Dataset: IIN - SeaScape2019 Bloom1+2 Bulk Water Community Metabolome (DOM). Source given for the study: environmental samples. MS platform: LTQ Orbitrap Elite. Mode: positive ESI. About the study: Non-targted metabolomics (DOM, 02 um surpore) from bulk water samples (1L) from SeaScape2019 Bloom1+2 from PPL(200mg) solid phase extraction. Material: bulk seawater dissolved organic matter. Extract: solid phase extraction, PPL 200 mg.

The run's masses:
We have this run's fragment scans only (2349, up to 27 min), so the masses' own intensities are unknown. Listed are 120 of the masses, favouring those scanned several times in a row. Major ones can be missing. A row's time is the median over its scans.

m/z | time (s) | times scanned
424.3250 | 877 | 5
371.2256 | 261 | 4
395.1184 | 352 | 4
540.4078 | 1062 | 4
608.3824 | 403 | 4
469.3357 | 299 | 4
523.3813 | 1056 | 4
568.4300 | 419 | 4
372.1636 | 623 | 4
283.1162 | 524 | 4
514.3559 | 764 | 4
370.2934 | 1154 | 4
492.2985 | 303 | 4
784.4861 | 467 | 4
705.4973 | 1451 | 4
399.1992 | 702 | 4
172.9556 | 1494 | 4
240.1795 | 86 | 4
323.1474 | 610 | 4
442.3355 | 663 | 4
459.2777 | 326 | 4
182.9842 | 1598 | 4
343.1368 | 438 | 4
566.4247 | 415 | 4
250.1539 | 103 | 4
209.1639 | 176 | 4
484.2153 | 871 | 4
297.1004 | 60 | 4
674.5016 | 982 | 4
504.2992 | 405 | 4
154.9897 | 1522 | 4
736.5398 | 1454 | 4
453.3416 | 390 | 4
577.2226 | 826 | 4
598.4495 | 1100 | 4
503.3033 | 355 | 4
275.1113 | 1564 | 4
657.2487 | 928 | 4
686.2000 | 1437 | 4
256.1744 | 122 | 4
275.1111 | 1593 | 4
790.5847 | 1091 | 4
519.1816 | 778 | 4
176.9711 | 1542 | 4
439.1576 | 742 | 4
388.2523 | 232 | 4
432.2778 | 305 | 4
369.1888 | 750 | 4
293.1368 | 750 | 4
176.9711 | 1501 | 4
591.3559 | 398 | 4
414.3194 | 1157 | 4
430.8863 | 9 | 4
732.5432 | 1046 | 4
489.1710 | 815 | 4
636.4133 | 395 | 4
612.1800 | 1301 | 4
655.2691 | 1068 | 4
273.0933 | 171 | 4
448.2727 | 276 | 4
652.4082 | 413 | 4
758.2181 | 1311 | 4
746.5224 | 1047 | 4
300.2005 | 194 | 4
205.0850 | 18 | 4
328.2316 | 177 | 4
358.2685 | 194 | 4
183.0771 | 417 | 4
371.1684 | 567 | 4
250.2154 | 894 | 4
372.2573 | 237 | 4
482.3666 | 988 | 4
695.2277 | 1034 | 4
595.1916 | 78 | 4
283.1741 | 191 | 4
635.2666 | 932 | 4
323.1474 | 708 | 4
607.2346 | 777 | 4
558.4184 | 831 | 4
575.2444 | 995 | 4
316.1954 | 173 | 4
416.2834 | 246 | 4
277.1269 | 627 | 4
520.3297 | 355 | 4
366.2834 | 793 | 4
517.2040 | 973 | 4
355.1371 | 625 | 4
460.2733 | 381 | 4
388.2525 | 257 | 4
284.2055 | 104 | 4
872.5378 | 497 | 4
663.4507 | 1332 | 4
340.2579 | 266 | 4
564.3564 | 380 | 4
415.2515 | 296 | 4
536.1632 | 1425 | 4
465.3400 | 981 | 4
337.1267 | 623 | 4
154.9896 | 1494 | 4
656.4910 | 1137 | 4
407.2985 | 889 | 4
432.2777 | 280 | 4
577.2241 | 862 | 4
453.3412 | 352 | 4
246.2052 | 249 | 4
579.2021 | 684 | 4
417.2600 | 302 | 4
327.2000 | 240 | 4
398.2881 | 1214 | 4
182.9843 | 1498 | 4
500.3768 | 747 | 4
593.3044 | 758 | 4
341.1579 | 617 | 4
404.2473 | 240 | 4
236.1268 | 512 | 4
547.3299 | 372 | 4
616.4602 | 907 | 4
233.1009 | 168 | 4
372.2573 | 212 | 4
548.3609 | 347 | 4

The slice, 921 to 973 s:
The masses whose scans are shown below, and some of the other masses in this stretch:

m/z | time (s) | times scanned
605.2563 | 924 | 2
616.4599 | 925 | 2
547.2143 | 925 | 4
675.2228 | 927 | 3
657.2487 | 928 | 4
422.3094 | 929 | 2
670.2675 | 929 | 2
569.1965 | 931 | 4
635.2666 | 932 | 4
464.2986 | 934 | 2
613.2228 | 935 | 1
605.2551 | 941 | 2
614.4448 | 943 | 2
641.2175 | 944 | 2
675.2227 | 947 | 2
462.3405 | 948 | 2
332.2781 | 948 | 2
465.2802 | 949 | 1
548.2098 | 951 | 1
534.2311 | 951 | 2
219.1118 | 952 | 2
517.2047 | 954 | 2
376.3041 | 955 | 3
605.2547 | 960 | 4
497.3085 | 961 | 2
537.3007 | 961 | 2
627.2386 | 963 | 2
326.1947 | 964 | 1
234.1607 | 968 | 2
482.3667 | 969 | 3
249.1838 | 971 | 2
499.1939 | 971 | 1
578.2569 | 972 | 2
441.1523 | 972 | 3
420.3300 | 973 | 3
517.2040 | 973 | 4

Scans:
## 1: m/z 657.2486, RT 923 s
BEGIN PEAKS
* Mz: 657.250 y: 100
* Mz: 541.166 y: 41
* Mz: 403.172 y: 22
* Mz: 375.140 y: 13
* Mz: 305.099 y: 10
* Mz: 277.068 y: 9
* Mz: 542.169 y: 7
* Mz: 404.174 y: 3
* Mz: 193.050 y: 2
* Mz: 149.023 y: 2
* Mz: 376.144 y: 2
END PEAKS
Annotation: C32H42NaO13+; most likely C32H42O13 as [M+Na]+. No structure assigned. (p = 0.96).
Peak assignments:
149.023 C8H5O3+
193.050 C10H9O4+
277.068 C12H14NaO6+
305.099 C14H18NaO6+
375.140 C18H24NaO7+
403.172 C20H28NaO7+
541.166 C26H30NaO11+
657.250 C32H42NaO13+ precursor

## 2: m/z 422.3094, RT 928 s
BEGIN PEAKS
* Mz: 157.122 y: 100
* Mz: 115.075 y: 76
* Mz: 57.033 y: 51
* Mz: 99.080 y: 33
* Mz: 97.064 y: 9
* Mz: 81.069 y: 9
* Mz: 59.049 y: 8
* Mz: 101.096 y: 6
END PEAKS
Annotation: C21H44NO7+; most likely C21H40O7 as [M+NH4]+. No structure assigned. (p = 0.92).
Peak assignments:
57.033 C3H5O+
59.049 C3H7O+
81.069 C6H9+
97.064 C6H9O+
99.080 C6H11O+
101.096 C6H13O+
115.075 C6H11O2+
157.122 C9H17O2+

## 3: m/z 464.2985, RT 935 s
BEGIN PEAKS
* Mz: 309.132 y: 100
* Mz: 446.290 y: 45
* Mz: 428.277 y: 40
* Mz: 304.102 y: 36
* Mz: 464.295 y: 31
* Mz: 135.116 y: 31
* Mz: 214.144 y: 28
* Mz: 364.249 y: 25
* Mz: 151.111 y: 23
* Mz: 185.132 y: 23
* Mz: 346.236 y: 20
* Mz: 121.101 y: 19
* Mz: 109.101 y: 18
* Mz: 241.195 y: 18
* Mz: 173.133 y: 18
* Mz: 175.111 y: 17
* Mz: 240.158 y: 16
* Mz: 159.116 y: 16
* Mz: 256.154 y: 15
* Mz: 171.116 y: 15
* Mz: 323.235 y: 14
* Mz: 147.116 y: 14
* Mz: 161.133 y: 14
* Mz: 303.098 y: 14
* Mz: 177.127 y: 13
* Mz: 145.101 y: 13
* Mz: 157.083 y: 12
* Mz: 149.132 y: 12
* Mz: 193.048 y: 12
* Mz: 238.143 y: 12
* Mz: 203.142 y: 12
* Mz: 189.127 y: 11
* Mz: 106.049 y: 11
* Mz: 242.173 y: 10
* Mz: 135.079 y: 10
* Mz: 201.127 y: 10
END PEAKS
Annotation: Composition C26H42NO6+; not identified further. (p = 0.98).
Peak assignments:
106.049 C3H8NO3+
109.101 C8H13+
121.101 C9H13+
135.079 C9H11O+
135.116 C10H15+
145.101 C11H13+
147.116 C11H15+
149.132 C11H17+
151.111 C10H15O+
159.116 C12H15+
161.133 C12H17+
171.116 C13H15+
173.133 C13H17+
175.111 C12H15O+
177.127 C12H17O+
185.132 C14H17+
189.127 C13H17O+
193.048 C10H9O4+
201.127 C14H17O+
203.142 C14H19O+
214.144 C11H20NO3+
238.143 C13H20NO3+
240.158 C13H22NO3+
241.195 C18H25+
256.154 C13H22NO4+
309.132 C16H21O6+
323.235 C23H31O+
346.236 C21H32NO3+
428.277 C26H38NO4+
446.290 C26H40NO5+
464.295 C26H42NO6+ precursor

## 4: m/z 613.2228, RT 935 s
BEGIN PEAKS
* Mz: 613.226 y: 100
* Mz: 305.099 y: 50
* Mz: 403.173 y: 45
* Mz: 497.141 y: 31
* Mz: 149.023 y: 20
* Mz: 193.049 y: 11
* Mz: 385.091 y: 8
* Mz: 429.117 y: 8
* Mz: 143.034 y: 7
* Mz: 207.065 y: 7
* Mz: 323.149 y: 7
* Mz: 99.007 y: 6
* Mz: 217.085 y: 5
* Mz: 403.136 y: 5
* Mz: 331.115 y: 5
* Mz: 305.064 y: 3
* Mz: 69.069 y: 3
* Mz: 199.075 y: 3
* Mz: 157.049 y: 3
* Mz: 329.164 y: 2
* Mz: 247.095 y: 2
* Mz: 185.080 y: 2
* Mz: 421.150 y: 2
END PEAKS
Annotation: C30H38NaO12+; most likely C30H38O12 as [M+Na]+. No structure assigned. (p = 0.93).
Peak assignments:
69.069 C5H9+
99.007 C4H3O3+
143.034 C6H7O4+
149.023 C8H5O3+
157.049 C7H9O4+
185.080 C9H13O4+
193.049 C10H9O4+
199.075 C13H11O2+
207.065 C11H11O4+
217.085 C13H13O3+
247.095 C14H15O4+
305.064 C15H13O7+
305.099 C14H18NaO6+
323.149 C17H23O6+
331.115 C16H20NaO6+
385.091 C20H17O8+
403.136 C19H24NaO8+
403.173 C22H27O7+
429.117 C22H21O9+
497.141 C24H26NaO10+
613.226 C30H38NaO12+ precursor

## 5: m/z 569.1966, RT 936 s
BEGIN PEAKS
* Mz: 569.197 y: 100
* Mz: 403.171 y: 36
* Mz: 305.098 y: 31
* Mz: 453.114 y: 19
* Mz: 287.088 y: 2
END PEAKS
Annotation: C28H34NaO11+; most likely C28H34O11 as [M+Na]+. No structure assigned. (p = 0.97). Likely class: Carboxylic acids and derivatives.
Peak assignments:
287.088 C14H16NaO5+
305.098 C14H18NaO6+
403.171 C20H28NaO7+
453.114 C22H22NaO9+
569.197 C28H34NaO11+ precursor

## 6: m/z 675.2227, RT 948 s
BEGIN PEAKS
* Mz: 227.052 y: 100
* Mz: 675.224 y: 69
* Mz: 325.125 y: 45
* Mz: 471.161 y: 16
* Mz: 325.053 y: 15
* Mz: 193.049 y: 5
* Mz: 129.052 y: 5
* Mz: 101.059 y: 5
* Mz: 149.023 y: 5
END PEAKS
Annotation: C31H40NaO15+; most likely C31H40O15 as [M+Na]+. No structure assigned. (p = 0.86).
Peak assignments:
101.059 C5H9O2+
129.052 C4H10NaO3+
149.023 C8H5O3+
193.049 C10H9O4+
227.052 C8H12NaO6+
325.053 C12H14NaO9+
325.125 C14H22NaO7+
471.161 C23H28NaO9+
675.224 C31H40NaO15+ precursor

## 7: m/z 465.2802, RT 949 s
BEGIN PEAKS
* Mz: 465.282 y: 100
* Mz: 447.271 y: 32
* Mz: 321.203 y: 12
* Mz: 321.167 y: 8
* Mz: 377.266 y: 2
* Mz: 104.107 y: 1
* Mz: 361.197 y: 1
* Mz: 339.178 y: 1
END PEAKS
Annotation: C24H42NaO7+; most likely C24H42O7 as [M+Na]+. No structure assigned. (p = 0.98).
Peak assignments:
321.167 C16H26NaO5+
321.203 C17H30NaO4+
339.178 C18H27O6+
361.197 C19H30NaO5+
377.266 C21H38NaO4+
447.271 C24H40NaO6+
465.282 C24H42NaO7+ precursor

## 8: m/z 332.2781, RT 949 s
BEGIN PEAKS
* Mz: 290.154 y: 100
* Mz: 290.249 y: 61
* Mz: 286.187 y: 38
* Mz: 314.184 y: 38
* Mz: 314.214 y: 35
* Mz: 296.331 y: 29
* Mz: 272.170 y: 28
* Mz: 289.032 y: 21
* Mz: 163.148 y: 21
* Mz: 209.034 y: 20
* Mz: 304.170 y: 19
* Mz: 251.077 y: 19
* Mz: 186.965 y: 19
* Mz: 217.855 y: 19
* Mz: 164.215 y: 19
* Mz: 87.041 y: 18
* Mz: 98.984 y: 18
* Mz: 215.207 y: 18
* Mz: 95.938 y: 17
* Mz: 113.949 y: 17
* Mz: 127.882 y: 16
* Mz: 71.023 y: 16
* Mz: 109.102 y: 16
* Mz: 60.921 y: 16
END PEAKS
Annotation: Fragments with one fitting formula: 71.023 C2H3N2O+. No confident formula. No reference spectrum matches.

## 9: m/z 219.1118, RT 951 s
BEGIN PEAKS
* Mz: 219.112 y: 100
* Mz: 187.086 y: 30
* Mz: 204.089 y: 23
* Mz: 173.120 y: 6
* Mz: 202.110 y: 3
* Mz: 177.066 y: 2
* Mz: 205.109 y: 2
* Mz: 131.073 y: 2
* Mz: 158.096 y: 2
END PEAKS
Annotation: C12H15N2O2+; most likely C12H14N2O2 as [M+H]+. No structure assigned. (p = 0.95).
Peak assignments:
158.096 C11H12N+
177.066 C9H9N2O2+
187.086 C11H11N2O+
204.089 C11H12N2O2+•
219.112 C12H15N2O2+ precursor
Structure candidates for C12H14N2O2 [M+H]+, most likely first:
2,2,4-trimethyl-6-nitro-1H-quinoline, CC1=CC(C)(C)Nc2ccc([N+](=O)[O-])cc21 (0.31)
2,2,4-trimethyl-7-nitro-1H-quinoline, CC1=CC(C)(C)Nc2cc([N+](=O)[O-])ccc21 (0.21)
1,3,3-trimethyl-2-methylidene-5-nitroindole, C=C1N(C)c2ccc([N+](=O)[O-])cc2C1(C)C (0.06)
not listed (0.42)

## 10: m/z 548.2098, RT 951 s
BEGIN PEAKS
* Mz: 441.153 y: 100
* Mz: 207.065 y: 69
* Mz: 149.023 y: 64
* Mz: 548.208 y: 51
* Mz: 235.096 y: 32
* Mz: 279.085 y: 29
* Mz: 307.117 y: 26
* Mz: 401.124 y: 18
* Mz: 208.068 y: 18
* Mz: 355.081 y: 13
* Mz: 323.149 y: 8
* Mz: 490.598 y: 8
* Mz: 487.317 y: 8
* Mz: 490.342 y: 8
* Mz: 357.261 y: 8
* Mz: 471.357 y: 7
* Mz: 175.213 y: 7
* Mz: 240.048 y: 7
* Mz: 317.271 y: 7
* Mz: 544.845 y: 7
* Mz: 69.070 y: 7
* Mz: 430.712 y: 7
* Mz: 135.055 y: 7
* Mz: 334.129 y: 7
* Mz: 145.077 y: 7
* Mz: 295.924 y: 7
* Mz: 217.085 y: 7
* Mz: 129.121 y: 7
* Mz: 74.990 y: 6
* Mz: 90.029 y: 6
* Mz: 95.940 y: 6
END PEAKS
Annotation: C27H34NO11+; most likely C27H30O11 as [M+NH4]+. No structure assigned. (p = 0.92).
Peak assignments:
69.070 C5H9+
149.023 C8H5O3+
207.065 C11H11O4+
217.085 C13H13O3+
235.096 C13H15O4+
279.085 C14H15O6+
307.117 C16H19O6+
323.149 C17H23O6+
355.081 C19H15O7+
401.124 C24H19NO5+•
441.153 C24H25O8+
548.208 C27H34NO11+ precursor

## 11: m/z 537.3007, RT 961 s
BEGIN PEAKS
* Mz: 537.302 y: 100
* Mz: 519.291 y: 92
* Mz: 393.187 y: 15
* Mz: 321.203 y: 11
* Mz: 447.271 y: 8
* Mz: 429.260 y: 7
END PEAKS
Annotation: C27H46NaO9+; most likely C27H46O9 as [M+Na]+. No structure assigned. (p = 0.98).
Peak assignments:
321.203 C17H30NaO4+
393.187 C19H30NaO7+
429.260 C24H38NaO5+
447.271 C24H40NaO6+
519.291 C27H44NaO8+
537.302 C27H46NaO9+ precursor

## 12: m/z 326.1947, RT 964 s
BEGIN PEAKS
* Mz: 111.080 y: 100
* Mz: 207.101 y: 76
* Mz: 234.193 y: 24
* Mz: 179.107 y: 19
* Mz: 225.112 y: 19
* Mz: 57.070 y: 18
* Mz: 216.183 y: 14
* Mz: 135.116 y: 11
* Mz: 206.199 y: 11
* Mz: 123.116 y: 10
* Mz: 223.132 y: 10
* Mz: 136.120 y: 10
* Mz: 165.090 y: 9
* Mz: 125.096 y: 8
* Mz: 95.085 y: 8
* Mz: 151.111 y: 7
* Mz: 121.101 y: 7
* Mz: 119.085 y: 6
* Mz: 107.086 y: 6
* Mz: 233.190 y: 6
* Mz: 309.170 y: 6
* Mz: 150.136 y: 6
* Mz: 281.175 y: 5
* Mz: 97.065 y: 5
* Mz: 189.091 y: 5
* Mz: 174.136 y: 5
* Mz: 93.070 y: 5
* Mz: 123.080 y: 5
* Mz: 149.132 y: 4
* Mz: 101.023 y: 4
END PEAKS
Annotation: C17H28NO5+; most likely C17H24O5 as [M+NH4]+. No structure assigned. (p = 0.77).
Peak assignments:
57.070 C4H9+
93.070 C7H9+
95.085 C7H11+
97.065 C6H9O+
101.023 C4H5O3+
107.086 C8H11+
111.080 C7H11O+
119.085 C9H11+
121.101 C9H13+
123.080 C8H11O+
123.116 C9H15+
125.096 C8H13O+
135.116 C10H15+
149.132 C11H17+
151.111 C10H15O+
165.090 C10H13O2+
179.107 C11H15O2+
207.101 C12H15O3+
223.132 C13H19O3+
225.112 C12H17O4+
233.190 C16H25O+
309.170 C17H25O5+

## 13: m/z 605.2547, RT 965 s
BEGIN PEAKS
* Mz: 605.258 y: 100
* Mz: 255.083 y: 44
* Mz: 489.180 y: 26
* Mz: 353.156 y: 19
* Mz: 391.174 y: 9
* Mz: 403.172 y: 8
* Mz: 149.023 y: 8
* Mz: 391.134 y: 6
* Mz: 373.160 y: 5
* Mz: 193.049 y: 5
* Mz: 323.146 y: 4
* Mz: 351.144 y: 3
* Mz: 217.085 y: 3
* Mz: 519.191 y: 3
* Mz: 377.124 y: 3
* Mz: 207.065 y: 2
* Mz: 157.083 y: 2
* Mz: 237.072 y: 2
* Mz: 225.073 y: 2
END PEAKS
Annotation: Ion formula probably C31H41O12+. This scan alone may not settle the call.

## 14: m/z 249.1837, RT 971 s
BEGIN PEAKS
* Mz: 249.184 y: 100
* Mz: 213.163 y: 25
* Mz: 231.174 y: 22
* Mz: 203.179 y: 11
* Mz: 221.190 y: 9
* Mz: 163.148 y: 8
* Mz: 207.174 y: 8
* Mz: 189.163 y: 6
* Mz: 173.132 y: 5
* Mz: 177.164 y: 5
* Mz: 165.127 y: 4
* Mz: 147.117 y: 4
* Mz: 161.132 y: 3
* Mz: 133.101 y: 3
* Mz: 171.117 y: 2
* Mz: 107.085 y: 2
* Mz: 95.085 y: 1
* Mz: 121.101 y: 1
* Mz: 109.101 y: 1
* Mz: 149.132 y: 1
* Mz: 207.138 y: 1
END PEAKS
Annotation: C16H25O2+; most likely C16H24O2 as [M+H]+. No structure assigned. (p = 0.77).
Peak assignments:
95.085 C7H11+
107.085 C8H11+
109.101 C8H13+
121.101 C9H13+
133.101 C10H13+
147.117 C11H15+
149.132 C11H17+
161.132 C12H17+
163.148 C12H19+
165.127 C11H17O+
171.117 C13H15+
173.132 C13H17+
177.164 C13H21+
189.163 C14H21+
203.179 C15H23+
207.138 C13H19O2+
207.174 C14H23O+
213.163 C16H21+
221.190 C15H25O+
231.174 C16H23O+
249.184 C16H25O2+ precursor

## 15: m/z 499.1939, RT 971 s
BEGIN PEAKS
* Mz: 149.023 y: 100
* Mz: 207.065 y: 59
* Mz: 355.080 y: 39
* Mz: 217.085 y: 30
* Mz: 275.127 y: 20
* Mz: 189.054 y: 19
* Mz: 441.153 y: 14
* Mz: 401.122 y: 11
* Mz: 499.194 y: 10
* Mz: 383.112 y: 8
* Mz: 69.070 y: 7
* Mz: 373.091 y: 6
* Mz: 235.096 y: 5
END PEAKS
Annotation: Ion formula probably C27H31O9+. (p = 0.84).
Peak assignments:
69.070 C5H9+
149.023 C8H5O3+
189.054 C11H9O3+
207.065 C11H11O4+
217.085 C13H13O3+
235.096 C13H15O4+
275.127 C16H19O4+
355.080 C19H15O7+
373.091 C19H17O8+
383.112 C21H19O7+
401.122 C21H21O8+
441.153 C24H25O8+
499.194 C27H31O9+ precursor

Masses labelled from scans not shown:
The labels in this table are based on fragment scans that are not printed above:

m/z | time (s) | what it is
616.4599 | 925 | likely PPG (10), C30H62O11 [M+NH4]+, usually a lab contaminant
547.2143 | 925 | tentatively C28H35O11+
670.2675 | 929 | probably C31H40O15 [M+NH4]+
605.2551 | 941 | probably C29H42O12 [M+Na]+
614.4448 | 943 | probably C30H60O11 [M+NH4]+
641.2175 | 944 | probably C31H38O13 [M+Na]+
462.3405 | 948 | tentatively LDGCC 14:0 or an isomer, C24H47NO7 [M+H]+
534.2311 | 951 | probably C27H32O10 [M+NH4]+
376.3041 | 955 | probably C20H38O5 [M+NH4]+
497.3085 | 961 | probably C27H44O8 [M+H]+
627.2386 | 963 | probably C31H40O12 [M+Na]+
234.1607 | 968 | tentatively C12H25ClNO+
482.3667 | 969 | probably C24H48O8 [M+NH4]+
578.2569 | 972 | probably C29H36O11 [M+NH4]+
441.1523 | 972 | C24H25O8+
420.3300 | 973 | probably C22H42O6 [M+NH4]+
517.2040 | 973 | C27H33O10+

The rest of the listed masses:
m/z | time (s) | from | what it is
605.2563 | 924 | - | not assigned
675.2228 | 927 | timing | probably [M+Na]+ of the molecule that gives 670.2675 (C31H40O15)
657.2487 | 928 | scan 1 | probably C32H42O13 [M+Na]+
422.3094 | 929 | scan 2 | probably C21H40O7 [M+NH4]+
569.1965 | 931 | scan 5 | probably C28H34O11 [M+Na]+
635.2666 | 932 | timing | probably [M+H]+ of the molecule that gives 657.2487 (C32H42O13)
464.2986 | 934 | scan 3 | C26H42NO6+
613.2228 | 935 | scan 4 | probably C30H38O12 [M+Na]+
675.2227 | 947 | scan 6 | probably C31H40O15 [M+Na]+
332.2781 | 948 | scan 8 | not assigned
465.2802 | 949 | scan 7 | probably C24H42O7 [M+Na]+
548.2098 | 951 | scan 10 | probably C27H30O11 [M+NH4]+
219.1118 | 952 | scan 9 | probably C12H14N2O2 [M+H]+
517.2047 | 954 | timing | probably [M+H]+ of the molecule that gives 534.2311 (C27H32O10)
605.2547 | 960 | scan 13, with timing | probably [M+H]+ of the molecule that gives 627.2386 (C31H40O12)
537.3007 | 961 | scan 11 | probably C27H46O9 [M+Na]+
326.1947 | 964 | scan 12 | probably C17H24O5 [M+NH4]+
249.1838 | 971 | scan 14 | probably C16H24O2 [M+H]+
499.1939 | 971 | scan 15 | tentatively C27H31O9+

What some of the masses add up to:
- At 928 s, 2 masses probably come from one molecule, C32H42O13: 657.2487 [M+Na]+ and 635.2666 [M+H]+.
- At 929 s, 2 masses probably come from one molecule, C31H40O15: 670.2675 [M+NH4]+ and 675.2228 [M+Na]+.
- At 951 s, 2 masses probably come from one molecule, C27H32O10: 534.2311 [M+NH4]+ and 517.2047 [M+H]+.
- At 963 s, 2 masses probably come from one molecule, C31H40O12: 627.2386 [M+Na]+ and 605.2547 [M+H]+.